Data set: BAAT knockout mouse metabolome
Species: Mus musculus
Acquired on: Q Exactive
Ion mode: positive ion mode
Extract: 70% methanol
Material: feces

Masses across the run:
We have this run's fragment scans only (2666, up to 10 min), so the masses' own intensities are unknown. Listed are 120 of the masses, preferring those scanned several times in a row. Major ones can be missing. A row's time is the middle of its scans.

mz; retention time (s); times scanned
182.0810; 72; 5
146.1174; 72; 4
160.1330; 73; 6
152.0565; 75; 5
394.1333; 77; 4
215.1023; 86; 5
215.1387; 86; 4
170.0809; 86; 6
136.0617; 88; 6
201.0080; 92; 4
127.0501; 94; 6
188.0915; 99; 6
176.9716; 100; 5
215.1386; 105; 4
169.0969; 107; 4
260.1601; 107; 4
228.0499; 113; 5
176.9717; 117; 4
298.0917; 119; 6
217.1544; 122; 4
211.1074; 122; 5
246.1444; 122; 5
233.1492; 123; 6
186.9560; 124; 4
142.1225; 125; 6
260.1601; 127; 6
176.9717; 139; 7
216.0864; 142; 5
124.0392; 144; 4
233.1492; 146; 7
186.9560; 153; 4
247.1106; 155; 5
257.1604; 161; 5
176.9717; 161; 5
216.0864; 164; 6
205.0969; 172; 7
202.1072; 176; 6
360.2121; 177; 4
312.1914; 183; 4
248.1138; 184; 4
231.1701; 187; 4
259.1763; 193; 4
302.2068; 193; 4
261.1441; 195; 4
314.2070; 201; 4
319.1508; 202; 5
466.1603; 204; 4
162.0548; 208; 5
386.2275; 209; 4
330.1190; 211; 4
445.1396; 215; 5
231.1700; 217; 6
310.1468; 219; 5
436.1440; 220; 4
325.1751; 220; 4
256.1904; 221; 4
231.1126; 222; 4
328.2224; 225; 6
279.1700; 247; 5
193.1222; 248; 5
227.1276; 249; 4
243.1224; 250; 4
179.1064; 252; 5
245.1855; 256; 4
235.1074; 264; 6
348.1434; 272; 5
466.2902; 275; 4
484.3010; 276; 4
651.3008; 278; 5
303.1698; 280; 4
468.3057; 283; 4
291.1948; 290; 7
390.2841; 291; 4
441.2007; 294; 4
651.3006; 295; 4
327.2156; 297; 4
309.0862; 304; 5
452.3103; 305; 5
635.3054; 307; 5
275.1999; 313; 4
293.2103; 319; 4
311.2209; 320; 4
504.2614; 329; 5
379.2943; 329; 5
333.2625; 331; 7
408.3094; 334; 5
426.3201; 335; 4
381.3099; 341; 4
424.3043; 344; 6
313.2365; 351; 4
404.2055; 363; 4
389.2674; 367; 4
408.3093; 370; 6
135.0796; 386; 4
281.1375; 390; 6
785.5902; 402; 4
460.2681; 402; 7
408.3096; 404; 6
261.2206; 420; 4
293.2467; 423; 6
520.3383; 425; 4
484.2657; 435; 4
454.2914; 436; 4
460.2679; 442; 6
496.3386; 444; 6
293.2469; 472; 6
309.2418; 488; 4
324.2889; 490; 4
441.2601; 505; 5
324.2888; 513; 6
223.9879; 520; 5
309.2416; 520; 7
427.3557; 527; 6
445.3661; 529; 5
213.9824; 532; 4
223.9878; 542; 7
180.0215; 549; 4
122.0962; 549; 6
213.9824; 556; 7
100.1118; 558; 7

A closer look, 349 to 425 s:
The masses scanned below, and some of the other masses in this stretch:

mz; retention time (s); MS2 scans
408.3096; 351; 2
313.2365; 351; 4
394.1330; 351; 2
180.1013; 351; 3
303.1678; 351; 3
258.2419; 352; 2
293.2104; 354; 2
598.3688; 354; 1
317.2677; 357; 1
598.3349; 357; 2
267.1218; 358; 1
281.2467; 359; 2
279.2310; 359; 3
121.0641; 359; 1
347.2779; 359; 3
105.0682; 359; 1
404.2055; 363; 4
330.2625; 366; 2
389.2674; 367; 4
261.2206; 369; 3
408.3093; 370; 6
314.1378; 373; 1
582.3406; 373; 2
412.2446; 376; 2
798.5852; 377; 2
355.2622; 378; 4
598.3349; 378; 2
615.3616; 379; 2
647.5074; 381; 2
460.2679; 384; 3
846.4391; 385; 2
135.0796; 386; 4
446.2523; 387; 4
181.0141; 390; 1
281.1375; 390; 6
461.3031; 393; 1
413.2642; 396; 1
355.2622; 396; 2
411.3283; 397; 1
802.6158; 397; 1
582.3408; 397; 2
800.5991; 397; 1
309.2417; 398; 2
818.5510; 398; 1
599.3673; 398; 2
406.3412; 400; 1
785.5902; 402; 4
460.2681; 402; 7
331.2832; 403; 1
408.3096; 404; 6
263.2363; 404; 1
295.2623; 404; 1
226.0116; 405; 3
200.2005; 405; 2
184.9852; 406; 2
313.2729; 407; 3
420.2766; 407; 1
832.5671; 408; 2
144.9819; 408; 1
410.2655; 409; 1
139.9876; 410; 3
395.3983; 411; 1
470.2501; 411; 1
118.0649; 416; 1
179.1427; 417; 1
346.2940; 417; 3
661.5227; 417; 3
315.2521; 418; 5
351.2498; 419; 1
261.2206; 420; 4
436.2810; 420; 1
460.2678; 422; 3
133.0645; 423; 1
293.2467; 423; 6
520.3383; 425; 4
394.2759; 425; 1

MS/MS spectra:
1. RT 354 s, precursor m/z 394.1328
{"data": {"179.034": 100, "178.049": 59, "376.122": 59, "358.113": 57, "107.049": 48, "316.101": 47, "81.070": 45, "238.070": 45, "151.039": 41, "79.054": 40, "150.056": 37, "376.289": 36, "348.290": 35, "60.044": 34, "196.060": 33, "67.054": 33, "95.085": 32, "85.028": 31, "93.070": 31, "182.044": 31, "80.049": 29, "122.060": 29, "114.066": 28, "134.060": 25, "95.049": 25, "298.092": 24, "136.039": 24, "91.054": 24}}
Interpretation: Ion formula C15H24NO11+; adduct and structure open.
Assigned peaks: 376.122 C15H22NO10+ (loss of H2O); 358.113 C15H20NO9+ (loss of 2 H2O); 316.101 C13H18NO8+ (loss of C2H6O3); 298.092 C13H16NO7+; 196.060 C9H10NO4+ (loss of C6H14O7); 182.044 C8H8NO4+; 179.034 C9H7O4+; 178.049 C9H8NO3+; 151.039 C8H7O3+; 150.056 C8H8NO2+; 136.039 C7H6NO2+; 134.060 C8H8NO+; 122.060 C7H8NO+; 107.049 C7H7O+; 95.085 C7H11+; 95.049 C6H7O+; 93.070 C7H9+; 91.054 C7H7+; 85.028 C4H5O2+; 81.070 C6H9+; 80.049 C5H6N+; 79.054 C6H7+; 67.054 C5H7+; 60.044 C2H6NO+

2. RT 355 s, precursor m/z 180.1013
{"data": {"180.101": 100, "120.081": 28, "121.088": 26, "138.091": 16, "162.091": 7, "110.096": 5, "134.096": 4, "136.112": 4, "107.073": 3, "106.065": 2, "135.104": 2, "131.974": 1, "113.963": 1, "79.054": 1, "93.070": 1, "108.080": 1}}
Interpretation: Ion formula C10H14NO2+; adduct and structure open.
Assigned peaks: 180.101 precursor; 162.091 C10H12NO+ (loss of H2O); 138.091 C8H12NO+ (loss of C2H2O); 136.112 C9H14N+ (loss of CO2); 134.096 C9H12N+ (loss of CH2O2); 121.088 C8H11N+•; 120.081 C8H10N+ (loss of C2H4O2); 110.096 C7H12N+ (loss of C3H2O2); 107.073 C7H9N+•; 106.065 C7H8N+ (loss of C3H6O2)

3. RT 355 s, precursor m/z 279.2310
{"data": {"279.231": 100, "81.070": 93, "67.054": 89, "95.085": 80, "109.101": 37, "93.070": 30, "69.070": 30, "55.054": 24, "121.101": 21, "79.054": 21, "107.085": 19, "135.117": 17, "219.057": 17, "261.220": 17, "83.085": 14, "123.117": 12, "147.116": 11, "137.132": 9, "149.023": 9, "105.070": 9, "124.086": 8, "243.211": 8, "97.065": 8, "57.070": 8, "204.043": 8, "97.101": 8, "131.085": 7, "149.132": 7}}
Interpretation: Ion formula C18H31O2+; adduct and structure open. Possibly formed in the source.
Assigned peaks: 279.231 precursor; 261.220 C18H29O+ (loss of H2O); 243.211 C18H27+ (loss of 2 H2O); 149.132 C11H17+ (loss of C7H14O2); 147.116 C11H15+ (loss of C7H16O2); 137.132 C10H17+ (loss of C8H14O2); 135.117 C10H15+ (loss of C8H16O2); 131.085 C10H11+; 123.117 C9H15+ (loss of C9H16O2); 121.101 C9H13+ (loss of C9H18O2); 109.101 C8H13+ (loss of C10H18O2); 107.085 C8H11+ (loss of C10H20O2); 105.070 C8H9+ (loss of C10H22O2); 97.101 C7H13+ (loss of C11H18O2); 97.065 C6H9O+ (loss of C12H22O); 95.085 C7H11+ (loss of C11H20O2); 93.070 C7H9+ (loss of C11H22O2); 83.085 C6H11+ (loss of C12H20O2); 81.070 C6H9+ (loss of C12H22O2); 79.054 C6H7+; 69.070 C5H9+; 67.054 C5H7+; 57.070 C4H9+; 55.054 C4H7+

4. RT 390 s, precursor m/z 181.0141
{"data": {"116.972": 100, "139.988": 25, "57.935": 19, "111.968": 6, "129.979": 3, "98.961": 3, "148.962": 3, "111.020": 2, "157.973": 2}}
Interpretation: Reads as inorganic or metal-containing ion.

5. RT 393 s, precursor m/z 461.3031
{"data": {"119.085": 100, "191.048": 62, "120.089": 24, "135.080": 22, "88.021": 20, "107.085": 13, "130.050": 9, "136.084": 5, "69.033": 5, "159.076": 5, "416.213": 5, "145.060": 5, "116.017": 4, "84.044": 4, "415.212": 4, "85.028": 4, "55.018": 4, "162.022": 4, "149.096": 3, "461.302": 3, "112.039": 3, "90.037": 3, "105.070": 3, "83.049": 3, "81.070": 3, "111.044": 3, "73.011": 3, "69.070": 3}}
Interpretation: Small ions: 135.080 C9H11O+, 130.050 C5H8NO3+, 119.085 C9H11+, 107.085 C8H11+. Tentative formulas, best first: C23H45N2O5S+, score 0.30.

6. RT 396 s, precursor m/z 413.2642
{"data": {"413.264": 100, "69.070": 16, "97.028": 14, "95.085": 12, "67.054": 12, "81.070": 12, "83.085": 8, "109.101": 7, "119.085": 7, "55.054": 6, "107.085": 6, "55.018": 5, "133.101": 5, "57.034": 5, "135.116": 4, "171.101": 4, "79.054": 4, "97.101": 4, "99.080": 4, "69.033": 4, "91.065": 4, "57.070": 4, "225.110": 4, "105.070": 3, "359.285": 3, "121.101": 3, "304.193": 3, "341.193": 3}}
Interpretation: Tentative composition C24H38NaO4+. This scan alone may not settle the call.
Assigned peaks: 413.264 precursor; 225.110 C10H18NaO4+ (loss of C14H20); 171.101 C9H15O3+; 135.116 C10H15+; 133.101 C10H13+; 121.101 C9H13+; 119.085 C9H11+; 109.101 C8H13+; 107.085 C8H11+; 105.070 C8H9+; 99.080 C6H11O+; 97.101 C7H13+; 97.028 C5H5O2+; 95.085 C7H11+; 83.085 C6H11+; 81.070 C6H9+; 79.054 C6H7+; 69.070 C5H9+; 69.033 C4H5O+; 67.054 C5H7+; 57.070 C4H9+; 57.034 C3H5O+; 55.054 C4H7+; 55.018 C3H3O+
Candidates for C24H38O4 [M+Na]+, with the chance of each: Apocholic acid, CC(CCC(=O)O)C1CCC2=C3CCC4CC(O)CCC4(C)C3CC(O)C21C: 0.21; 3a,7k-chenodeoxy-cholic-acid, CC(CCC(=O)O)C1CCC2C3C(=O)CC4CC(O)CCC4(C)C3CCC12C: 0.09; COC(=O)CC(C)C1CCC2C3C(O)CC4CC(=O)CCC4(C)C3CCC12C: 0.04; 3beta,19-Dihydroxychol-5-en-24-oic Acid, CC(CCC(=O)O)C1CCC2C3CC=C4CC(O)CCC4(CO)C3CCC12C: 0.03; not listed: 0.63

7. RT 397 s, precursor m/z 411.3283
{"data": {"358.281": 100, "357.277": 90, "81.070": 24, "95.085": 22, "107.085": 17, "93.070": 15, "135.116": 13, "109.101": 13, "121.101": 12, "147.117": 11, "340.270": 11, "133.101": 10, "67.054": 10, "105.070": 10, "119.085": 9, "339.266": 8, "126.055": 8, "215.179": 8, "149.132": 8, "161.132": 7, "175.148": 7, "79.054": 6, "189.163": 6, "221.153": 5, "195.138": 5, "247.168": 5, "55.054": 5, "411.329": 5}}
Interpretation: Tentative composition C24H44NO4+. What was isolated is the M+1 isotope of that ion.

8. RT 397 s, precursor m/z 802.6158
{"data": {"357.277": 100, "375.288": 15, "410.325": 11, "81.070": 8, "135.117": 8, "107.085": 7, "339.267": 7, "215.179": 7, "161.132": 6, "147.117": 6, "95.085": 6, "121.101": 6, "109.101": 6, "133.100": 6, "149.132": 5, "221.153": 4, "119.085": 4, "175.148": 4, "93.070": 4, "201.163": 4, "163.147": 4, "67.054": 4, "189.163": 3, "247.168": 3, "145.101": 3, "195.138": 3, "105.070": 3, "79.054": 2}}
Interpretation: Tentative composition C48H84NO8+. Another ion of the same compound would help confirm this.
Assigned peaks: 410.325 C24H44NO4+; 375.288 C24H39O3+; 357.277 C24H37O2+; 339.267 C24H35O+; 221.153 C14H21O2+; 215.179 C16H23+; 175.148 C13H19+; 161.132 C12H17+; 149.132 C11H17+; 147.117 C11H15+; 135.117 C10H15+; 133.100 C10H13+; 121.101 C9H13+; 119.085 C9H11+; 109.101 C8H13+; 107.085 C8H11+; 95.085 C7H11+; 93.070 C7H9+; 81.070 C6H9+

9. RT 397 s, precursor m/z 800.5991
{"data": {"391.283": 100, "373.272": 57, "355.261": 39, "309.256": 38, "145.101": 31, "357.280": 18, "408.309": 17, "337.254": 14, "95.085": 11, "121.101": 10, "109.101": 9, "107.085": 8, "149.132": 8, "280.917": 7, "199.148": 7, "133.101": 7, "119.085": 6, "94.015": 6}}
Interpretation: Small ions: 149.132 C11H17+, 145.101 C11H13+, 133.101 C10H13+, 121.101 C9H13+, 119.085 C9H11+, 109.101 C8H13+, 107.085 C8H11+, 95.085 C7H11+.

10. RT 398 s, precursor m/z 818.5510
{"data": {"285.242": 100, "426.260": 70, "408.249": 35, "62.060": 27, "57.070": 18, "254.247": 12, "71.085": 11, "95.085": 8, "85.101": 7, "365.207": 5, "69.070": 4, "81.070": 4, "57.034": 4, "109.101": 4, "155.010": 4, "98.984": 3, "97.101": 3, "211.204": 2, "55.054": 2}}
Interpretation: Tentative composition C48H77NNaO8+. Another ion of the same compound would help confirm this.
Assigned peaks: 426.260 C24H37NNaO4+; 408.249 C24H35NNaO3+; 365.207 C22H30NaO3+; 285.242 C17H33O3+; 254.247 C16H32NO+; 95.085 C7H11+; 85.101 C6H13+; 81.070 C6H9+; 71.085 C5H11+; 69.070 C5H9+; 62.060 C2H8NO+; 57.070 C4H9+

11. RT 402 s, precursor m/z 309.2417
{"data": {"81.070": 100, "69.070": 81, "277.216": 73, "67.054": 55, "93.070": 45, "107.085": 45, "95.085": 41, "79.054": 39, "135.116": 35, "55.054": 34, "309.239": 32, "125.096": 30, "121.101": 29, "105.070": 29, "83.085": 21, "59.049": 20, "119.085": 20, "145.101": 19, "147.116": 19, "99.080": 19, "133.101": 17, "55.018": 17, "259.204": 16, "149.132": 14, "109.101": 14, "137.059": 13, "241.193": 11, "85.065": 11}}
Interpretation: Tentatively the lipid FA 18:3;O methyl ester (C19H32O3, [M+H]+).
Assigned peaks: 309.239 precursor; 277.216 C18H29O2+ (loss of CH4O); 149.132 C11H17+ (loss of C8H16O3); 147.116 C11H15+ (loss of C8H18O3); 145.101 C11H13+; 137.059 C8H9O2+ (loss of C11H24O); 135.116 C10H15+ (loss of C9H18O3); 133.101 C10H13+ (loss of C9H20O3); 125.096 C8H13O+ (loss of C11H20O2); 121.101 C9H13+ (loss of C10H20O3); 119.085 C9H11+ (loss of C10H22O3); 109.101 C8H13+; 107.085 C8H11+; 105.070 C8H9+; 99.080 C6H11O+; 95.085 C7H11+; 93.070 C7H9+; 85.065 C5H9O+; 83.085 C6H11+; 81.070 C6H9+; 79.054 C6H7+; 69.070 C5H9+; 67.054 C5H7+; 59.049 C3H7O+; 55.054 C4H7+; 55.018 C3H3O+

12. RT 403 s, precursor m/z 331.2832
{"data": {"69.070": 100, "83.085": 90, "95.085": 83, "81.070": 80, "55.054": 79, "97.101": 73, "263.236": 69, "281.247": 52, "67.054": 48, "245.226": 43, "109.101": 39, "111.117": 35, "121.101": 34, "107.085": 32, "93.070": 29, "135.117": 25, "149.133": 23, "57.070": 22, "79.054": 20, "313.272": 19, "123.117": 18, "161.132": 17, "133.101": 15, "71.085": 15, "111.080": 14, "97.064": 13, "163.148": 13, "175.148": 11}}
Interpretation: Ion C19H39O4+, likely [M+H]+ of C19H38O4; structure open.
Assigned peaks: 313.272 C19H37O3+ (loss of H2O); 281.247 C18H33O2+; 263.236 C18H31O+; 245.226 C18H29+; 175.148 C13H19+; 163.148 C12H19+; 161.132 C12H17+; 149.133 C11H17+; 135.117 C10H15+; 133.101 C10H13+; 123.117 C9H15+; 121.101 C9H13+; 111.117 C8H15+; 111.080 C7H11O+; 109.101 C8H13+; 107.085 C8H11+; 97.101 C7H13+; 97.064 C6H9O+; 95.085 C7H11+; 93.070 C7H9+; 83.085 C6H11+; 81.070 C6H9+; 79.054 C6H7+; 71.085 C5H11+; 69.070 C5H9+; 67.054 C5H7+; 57.070 C4H9+; 55.054 C4H7+
Candidates for C19H38O4 [M+H]+, with the chance of each: methyl 9,18-dihydroxyoctadecanoate, COC(=O)CCCCCCCC(O)CCCCCCCCCO: 0.18; methyl 10,18-dihydroxyoctadecanoate, COC(=O)CCCCCCCCC(O)CCCCCCCCO: 0.16; methyl 9,10-dihydroxyoctadecanoate, CCCCCCCCC(O)C(O)CCCCCCCC(=O)OC: 0.04; not listed: 0.62

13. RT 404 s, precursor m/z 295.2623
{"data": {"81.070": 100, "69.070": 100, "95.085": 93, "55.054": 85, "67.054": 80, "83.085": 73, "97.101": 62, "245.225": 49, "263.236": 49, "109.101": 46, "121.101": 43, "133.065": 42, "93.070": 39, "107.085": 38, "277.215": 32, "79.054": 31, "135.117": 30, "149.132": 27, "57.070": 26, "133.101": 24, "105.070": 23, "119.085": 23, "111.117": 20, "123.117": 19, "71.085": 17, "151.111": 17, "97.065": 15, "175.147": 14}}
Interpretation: Comes out with scan 12, and together they fit one molecule, C19H38O4, as [M+H]+ there and [M+H-2H2O]+ here. From this scan alone: Tentatively the lipid FA 18:1;O methyl ester (C19H36O3, [M+H-H2O]+).
Assigned peaks: 263.236 C18H31O+ (loss of CH4O); 245.225 C18H29+; 151.111 C10H15O+ (loss of C9H20O); 149.132 C11H17+ (loss of C8H18O2); 135.117 C10H15+ (loss of C9H20O2); 133.101 C10H13+; 123.117 C9H15+ (loss of C10H20O2); 121.101 C9H13+ (loss of C10H22O2); 119.085 C9H11+; 111.117 C8H15+ (loss of C11H20O2); 109.101 C8H13+ (loss of C11H22O2); 107.085 C8H11+ (loss of C11H24O2); 105.070 C8H9+; 97.101 C7H13+ (loss of C12H22O2); 97.065 C6H9O+ (loss of C13H26O); 95.085 C7H11+; 93.070 C7H9+; 83.085 C6H11+; 81.070 C6H9+; 79.054 C6H7+; 71.085 C5H11+; 69.070 C5H9+; 67.054 C5H7+; 57.070 C4H9+; 55.054 C4H7+

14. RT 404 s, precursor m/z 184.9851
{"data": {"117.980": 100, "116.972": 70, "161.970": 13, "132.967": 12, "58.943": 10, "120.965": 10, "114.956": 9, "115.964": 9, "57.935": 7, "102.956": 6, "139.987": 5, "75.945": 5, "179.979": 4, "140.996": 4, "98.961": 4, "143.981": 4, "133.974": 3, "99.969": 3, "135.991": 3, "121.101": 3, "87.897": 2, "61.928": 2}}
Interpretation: Reads as inorganic or metal-containing ion.

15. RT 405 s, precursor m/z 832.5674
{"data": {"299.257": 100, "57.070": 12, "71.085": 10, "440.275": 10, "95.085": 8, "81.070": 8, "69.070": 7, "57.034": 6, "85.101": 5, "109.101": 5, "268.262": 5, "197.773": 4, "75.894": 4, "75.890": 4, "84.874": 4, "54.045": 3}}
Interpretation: Small ions: 95.085 C7H11+, 85.101 C6H13+, 81.070 C6H9+, 71.085 C5H11+, 69.070 C5H9+, 57.070 C4H9+, 57.034 C3H5O+.

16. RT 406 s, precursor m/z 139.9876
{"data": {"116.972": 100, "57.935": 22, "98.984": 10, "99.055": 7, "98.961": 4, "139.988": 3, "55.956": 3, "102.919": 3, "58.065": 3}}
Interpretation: Reads as inorganic or metal-containing ion. This scan alone may not settle the call.

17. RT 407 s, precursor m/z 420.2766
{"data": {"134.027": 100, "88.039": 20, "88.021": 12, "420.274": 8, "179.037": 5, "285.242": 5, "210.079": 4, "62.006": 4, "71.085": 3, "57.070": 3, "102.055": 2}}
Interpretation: Tentative composition C21H42NO5S+.
Assigned peaks: 420.274 precursor; 285.242 C17H33O3+ (loss of C4H9NO2S); 210.079 C7H16NO4S+; 179.037 C6H11O4S+; 134.027 C4H8NO2S+; 88.039 C3H6NO2+; 88.021 C3H6NS+

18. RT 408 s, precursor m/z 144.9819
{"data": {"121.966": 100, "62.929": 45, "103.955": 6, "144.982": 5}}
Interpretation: Reads as inorganic or metal-containing ion. This scan alone may not settle the call.

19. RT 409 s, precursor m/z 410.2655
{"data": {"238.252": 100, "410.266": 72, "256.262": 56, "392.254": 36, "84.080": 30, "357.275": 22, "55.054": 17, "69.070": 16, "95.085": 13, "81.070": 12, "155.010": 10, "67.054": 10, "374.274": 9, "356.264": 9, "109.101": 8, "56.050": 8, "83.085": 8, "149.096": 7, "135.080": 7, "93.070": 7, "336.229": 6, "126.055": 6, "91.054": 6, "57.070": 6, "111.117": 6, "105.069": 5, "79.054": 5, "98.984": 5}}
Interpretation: Probably LPE O-14:1, C19H40NO6P, as [M+H]+.
Assigned peaks: 410.266 precursor; 336.229 C16H35NO4P+ (loss of C3H6O2); 256.262 C16H34NO+ (loss of C3H7O5P); 238.252 C16H32N+ (loss of C3H9O6P); 155.010 C3H8O5P+; 149.096 C10H13O+; 135.080 C9H11O+; 126.055 C6H8NO2+; 111.117 C8H15+; 109.101 C8H13+; 105.069 C8H9+; 98.984 H4O4P+; 95.085 C7H11+; 93.070 C7H9+; 91.054 C7H7+; 84.080 C5H10N+; 83.085 C6H11+; 81.070 C6H9+; 79.054 C6H7+; 69.070 C5H9+; 67.054 C5H7+; 57.070 C4H9+; 56.050 C3H6N+; 55.054 C4H7+

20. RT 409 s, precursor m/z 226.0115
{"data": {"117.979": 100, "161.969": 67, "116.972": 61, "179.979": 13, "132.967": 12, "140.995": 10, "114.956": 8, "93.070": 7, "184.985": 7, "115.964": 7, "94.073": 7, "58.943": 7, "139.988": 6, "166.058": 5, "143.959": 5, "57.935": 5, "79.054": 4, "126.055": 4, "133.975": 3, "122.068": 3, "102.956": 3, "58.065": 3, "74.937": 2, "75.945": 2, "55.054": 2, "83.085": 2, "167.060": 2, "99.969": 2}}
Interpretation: Reads as inorganic or metal-containing ion.

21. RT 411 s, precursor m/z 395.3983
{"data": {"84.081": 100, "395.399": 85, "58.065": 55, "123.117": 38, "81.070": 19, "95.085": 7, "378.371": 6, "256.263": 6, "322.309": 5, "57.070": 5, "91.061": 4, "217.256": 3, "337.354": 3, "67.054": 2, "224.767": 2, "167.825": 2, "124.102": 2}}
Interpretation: Likely N-(2,2,6,6-tetramethylpiperidin-4-yl)hexadecanamide, CCCCCCCCCCCCCCCC(=O)NC1CC(C)(C)NC(C)(C)C1 or a close isomer (C25H50N2O, [M+H]+).
Assigned peaks: 395.399 precursor; 378.371 C25H48NO+ (loss of NH3); 322.309 C21H40NO+ (loss of C4H11N); 256.263 C16H34NO+ (loss of C9H17N); 123.117 C9H15+; 95.085 C7H11+; 84.081 C5H10N+; 81.070 C6H9+; 58.065 C3H8N+; 57.070 C4H9+

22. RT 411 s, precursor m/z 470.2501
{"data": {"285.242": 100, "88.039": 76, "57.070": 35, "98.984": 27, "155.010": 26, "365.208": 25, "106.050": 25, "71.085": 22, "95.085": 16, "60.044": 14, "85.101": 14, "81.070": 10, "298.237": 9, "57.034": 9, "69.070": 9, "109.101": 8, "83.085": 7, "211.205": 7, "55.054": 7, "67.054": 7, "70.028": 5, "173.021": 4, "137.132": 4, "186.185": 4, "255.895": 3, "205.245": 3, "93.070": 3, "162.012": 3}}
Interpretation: Tentatively the lipid LPS 14:0 (C20H40NO9P, [M+H]+).
Assigned peaks: 365.208 C17H34O6P+ (loss of C3H7NO3); 298.237 C17H32NO3+ (loss of C3H9O6P); 285.242 C17H33O3+ (loss of C3H8NO6P); 211.205 C14H27O+; 173.021 C3H10O6P+; 155.010 C3H8O5P+; 109.101 C8H13+; 106.050 C3H8NO3+; 98.984 H4O4P+; 95.085 C7H11+; 88.039 C3H6NO2+; 85.101 C6H13+; 83.085 C6H11+; 81.070 C6H9+; 71.085 C5H11+; 70.028 C3H4NO+; 69.070 C5H9+; 67.054 C5H7+; 60.044 C2H6NO+; 57.070 C4H9+; 57.034 C3H5O+; 55.054 C4H7+

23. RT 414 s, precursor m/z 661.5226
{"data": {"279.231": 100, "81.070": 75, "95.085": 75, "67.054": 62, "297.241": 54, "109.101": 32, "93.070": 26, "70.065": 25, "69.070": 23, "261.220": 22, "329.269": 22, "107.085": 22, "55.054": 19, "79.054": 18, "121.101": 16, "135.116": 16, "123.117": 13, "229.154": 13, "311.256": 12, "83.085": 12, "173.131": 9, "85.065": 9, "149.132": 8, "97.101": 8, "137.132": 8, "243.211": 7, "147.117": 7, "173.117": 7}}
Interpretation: Small ions: 173.117 C9H17O3+, 149.132 C11H17+, 147.117 C11H15+, 137.132 C10H17+, 135.116 C10H15+, 123.117 C9H15+, 121.101 C9H13+, 109.101 C8H13+, 107.085 C8H11+, 97.101 C7H13+, 95.085 C7H11+, 93.070 C7H9+, 85.065 C5H9O+, 83.085 C6H11+, 81.070 C6H9+, 79.054 C6H7+, 70.065 C4H8N+, 69.070 C5H9+, 67.054 C5H7+, 55.054 C4H7+. Often a marker: 70.065 (proline immonium); isomers are possible.

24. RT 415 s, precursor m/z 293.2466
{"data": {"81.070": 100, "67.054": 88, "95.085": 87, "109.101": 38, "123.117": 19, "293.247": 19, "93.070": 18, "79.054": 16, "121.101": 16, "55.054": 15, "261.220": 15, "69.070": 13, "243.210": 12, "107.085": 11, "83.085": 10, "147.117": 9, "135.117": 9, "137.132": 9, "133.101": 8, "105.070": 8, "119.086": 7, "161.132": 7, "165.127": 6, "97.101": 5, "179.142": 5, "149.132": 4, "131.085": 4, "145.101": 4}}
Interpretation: Tentatively the lipid FA 18:3 methyl ester (C19H32O2, [M+H]+).
Assigned peaks: 293.247 precursor; 261.220 C18H29O+ (loss of CH4O); 243.210 C18H27+; 179.142 C12H19O+ (loss of C7H14O); 165.127 C11H17O+ (loss of C8H16O); 161.132 C12H17+ (loss of C7H16O2); 149.132 C11H17+ (loss of C8H16O2); 147.117 C11H15+ (loss of C8H18O2); 145.101 C11H13+; 137.132 C10H17+ (loss of C9H16O2); 135.117 C10H15+ (loss of C9H18O2); 133.101 C10H13+ (loss of C9H20O2); 131.085 C10H11+; 123.117 C9H15+ (loss of C10H18O2); 121.101 C9H13+ (loss of C10H20O2); 119.086 C9H11+ (loss of C10H22O2); 109.101 C8H13+ (loss of C11H20O2); 107.085 C8H11+ (loss of C11H22O2); 105.070 C8H9+ (loss of C11H24O2); 97.101 C7H13+ (loss of C12H20O2); 95.085 C7H11+ (loss of C12H22O2); 93.070 C7H9+; 83.085 C6H11+; 81.070 C6H9+; 79.054 C6H7+; 69.070 C5H9+; 67.054 C5H7+; 55.054 C4H7+

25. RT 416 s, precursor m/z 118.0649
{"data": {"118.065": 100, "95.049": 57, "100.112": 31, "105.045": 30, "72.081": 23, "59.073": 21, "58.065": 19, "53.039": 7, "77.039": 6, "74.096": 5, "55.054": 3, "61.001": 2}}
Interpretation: Ion formula C8H8N+; adduct and structure open.

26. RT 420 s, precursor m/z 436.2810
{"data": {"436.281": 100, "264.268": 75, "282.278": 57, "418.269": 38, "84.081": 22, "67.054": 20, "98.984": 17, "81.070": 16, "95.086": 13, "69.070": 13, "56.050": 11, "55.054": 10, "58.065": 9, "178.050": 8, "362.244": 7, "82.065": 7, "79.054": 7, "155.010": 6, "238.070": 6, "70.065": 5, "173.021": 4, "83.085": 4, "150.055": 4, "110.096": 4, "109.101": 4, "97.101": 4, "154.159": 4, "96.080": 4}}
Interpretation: Probably LPE O-16:2, C21H42NO6P, as [M+H]+.
Assigned peaks: 436.281 precursor; 418.269 C21H41NO5P+ (loss of H2O); 362.244 C18H37NO4P+ (loss of C3H6O2); 282.278 C18H36NO+ (loss of C3H7O5P); 264.268 C18H34N+ (loss of C3H9O6P); 178.050 C9H8NO3+; 173.021 C3H10O6P+; 155.010 C3H8O5P+; 154.159 C10H20N+; 150.055 C8H8NO2+; 110.096 C7H12N+; 109.101 C8H13+; 98.984 H4O4P+; 97.101 C7H13+; 96.080 C6H10N+; 95.086 C7H11+; 84.081 C5H10N+; 83.085 C6H11+; 82.065 C5H8N+; 81.070 C6H9+; 79.054 C6H7+; 70.065 C4H8N+; 69.070 C5H9+; 67.054 C5H7+; 58.065 C3H8N+; 56.050 C3H6N+; 55.054 C4H7+

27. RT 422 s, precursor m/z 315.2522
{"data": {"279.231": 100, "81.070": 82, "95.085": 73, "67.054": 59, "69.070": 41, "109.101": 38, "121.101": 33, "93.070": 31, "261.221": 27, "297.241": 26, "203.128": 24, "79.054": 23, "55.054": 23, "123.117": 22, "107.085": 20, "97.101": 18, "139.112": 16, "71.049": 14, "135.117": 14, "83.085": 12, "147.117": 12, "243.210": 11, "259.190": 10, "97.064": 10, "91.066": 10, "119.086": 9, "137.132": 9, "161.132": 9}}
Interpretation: Tentatively the lipid FA 18:1;O2 (C18H34O4, [M+H]+).
Assigned peaks: 297.241 C18H33O3+ (loss of H2O); 279.231 C18H31O2+ (loss of 2 H2O); 261.221 C18H29O+ (loss of 3 H2O); 259.190 C14H27O4+ (loss of C4H8); 243.210 C18H27+; 203.128 C10H19O4+ (loss of C8H16); 161.132 C12H17+; 147.117 C11H15+; 139.112 C9H15O+ (loss of C9H20O3); 137.132 C10H17+ (loss of C8H18O4); 135.117 C10H15+; 123.117 C9H15+ (loss of C9H20O4); 121.101 C9H13+; 119.086 C9H11+; 109.101 C8H13+; 107.085 C8H11+; 97.101 C7H13+; 97.064 C6H9O+; 95.085 C7H11+; 93.070 C7H9+; 83.085 C6H11+; 81.070 C6H9+; 79.054 C6H7+; 71.049 C4H7O+; 69.070 C5H9+; 67.054 C5H7+; 55.054 C4H7+

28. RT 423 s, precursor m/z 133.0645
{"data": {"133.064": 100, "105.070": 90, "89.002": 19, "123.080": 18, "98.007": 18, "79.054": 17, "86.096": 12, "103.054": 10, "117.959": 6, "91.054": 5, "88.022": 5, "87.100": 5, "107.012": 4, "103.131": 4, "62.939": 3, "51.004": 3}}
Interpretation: Losses from the precursor: CO to 105.070, CH2O to 103.054. Small ions: 105.070 C8H9+, 103.054 C8H7+, 91.054 C7H7+, 86.096 C5H12N+, 79.054 C6H7+.

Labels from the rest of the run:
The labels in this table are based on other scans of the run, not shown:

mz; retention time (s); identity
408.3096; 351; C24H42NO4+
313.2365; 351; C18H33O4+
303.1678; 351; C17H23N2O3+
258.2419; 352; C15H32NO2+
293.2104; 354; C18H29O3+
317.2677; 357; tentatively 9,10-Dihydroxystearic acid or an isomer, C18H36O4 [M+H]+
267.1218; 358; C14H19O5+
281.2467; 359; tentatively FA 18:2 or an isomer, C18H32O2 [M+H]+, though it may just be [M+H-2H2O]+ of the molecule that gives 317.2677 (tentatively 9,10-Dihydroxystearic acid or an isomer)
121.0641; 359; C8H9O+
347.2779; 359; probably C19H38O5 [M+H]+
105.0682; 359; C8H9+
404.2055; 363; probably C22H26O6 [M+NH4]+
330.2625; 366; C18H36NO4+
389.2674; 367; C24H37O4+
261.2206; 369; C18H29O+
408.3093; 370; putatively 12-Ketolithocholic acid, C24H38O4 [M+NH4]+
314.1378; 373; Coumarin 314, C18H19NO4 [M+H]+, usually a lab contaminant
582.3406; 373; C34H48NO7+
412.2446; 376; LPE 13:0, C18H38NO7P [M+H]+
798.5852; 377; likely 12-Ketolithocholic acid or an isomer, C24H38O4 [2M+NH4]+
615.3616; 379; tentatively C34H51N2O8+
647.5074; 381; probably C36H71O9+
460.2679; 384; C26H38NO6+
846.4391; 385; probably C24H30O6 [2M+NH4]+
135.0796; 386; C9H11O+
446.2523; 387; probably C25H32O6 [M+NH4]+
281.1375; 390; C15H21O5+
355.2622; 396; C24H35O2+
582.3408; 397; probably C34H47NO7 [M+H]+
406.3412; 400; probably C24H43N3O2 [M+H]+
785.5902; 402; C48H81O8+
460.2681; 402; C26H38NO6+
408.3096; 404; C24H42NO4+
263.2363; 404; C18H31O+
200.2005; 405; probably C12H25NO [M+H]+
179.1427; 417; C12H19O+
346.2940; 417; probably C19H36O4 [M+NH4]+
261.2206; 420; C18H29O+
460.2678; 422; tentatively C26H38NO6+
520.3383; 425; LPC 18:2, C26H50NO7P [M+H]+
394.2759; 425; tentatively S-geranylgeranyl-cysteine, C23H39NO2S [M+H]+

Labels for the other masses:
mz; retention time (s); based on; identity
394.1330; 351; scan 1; C15H24NO11+
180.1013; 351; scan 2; C10H14NO2+
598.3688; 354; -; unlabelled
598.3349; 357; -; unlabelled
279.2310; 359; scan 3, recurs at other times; C18H31O2+ (perhaps background, or a peak's tail)
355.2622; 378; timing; probably [M+H-2H2O]+ of the molecule that gives 798.5852 (likely 12-Ketolithocholic acid or an isomer)
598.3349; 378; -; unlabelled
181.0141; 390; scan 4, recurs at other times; probably an inorganic or metal-containing ion (perhaps background, or a peak's tail)
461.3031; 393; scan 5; unlabelled
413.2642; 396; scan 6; tentatively C24H38NaO4+
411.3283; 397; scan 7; perhaps an isotope peak of C24H44NO4+
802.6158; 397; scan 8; tentatively C48H84NO8+
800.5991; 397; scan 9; unlabelled
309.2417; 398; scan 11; tentatively FA 18:3;O methyl ester, C19H32O3 [M+H]+
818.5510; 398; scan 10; tentatively C48H77NNaO8+
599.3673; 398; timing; probably [M+NH4]+ of the molecule that gives 582.3408 (C34H47NO7)
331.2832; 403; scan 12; probably C19H38O4 [M+H]+
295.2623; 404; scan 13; tentatively FA 18:1;O methyl ester, C19H36O3 [M+H-H2O]+
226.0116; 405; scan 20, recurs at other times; probably an inorganic or metal-containing ion (perhaps background, or a peak's tail)
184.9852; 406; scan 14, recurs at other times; probably an inorganic or metal-containing ion (perhaps background, or a peak's tail)
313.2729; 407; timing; probably [M+H]+ of the molecule that gives 295.2623 (tentatively FA 18:1;O methyl ester)
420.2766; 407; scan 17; tentatively C21H42NO5S+
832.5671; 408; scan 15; unlabelled
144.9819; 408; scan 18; probably an inorganic or metal-containing ion
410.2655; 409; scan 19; likely LPE O-14:1, C19H40NO6P [M+H]+
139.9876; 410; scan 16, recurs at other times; probably an inorganic or metal-containing ion (perhaps background, or a peak's tail)
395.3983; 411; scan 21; likely N-(2,2,6,6-tetramethylpiperidin-4-yl)hexadecanamide or an isomer, C25H50N2O [M+H]+, usually a lab contaminant
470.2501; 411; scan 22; tentatively LPS 14:0, C20H40NO9P [M+H]+
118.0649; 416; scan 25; probably C8H8N+
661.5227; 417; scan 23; unlabelled
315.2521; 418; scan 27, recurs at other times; tentatively FA 18:1;O2, C18H34O4 [M+H]+ (perhaps background, or a peak's tail)
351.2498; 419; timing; probably [M+Na]+ of the molecule that gives 346.2940 (C19H36O4)
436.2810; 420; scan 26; likely LPE O-16:2, C21H42NO6P [M+H]+
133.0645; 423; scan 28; unlabelled
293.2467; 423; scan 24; tentatively FA 18:3 methyl ester, C19H32O2 [M+H]+

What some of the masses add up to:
- At 377 s, 2 masses probably come from one molecule, likely 12-Ketolithocholic acid or an isomer (C24H38O4): 798.5852 [2M+NH4]+ and 355.2622 [M+H-2H2O]+.
- At 397 s, 2 masses probably come from one molecule, C34H47NO7: 582.3408 [M+H]+ and 599.3673 [M+NH4]+.
- At 404 s, 2 masses probably come from one molecule, tentatively FA 18:1;O methyl ester (C19H36O3): 295.2623 [M+H-H2O]+ and 313.2729 [M+H]+.
- At 417 s, 2 masses probably come from one molecule, C19H36O4: 346.2940 [M+NH4]+ and 351.2498 [M+Na]+.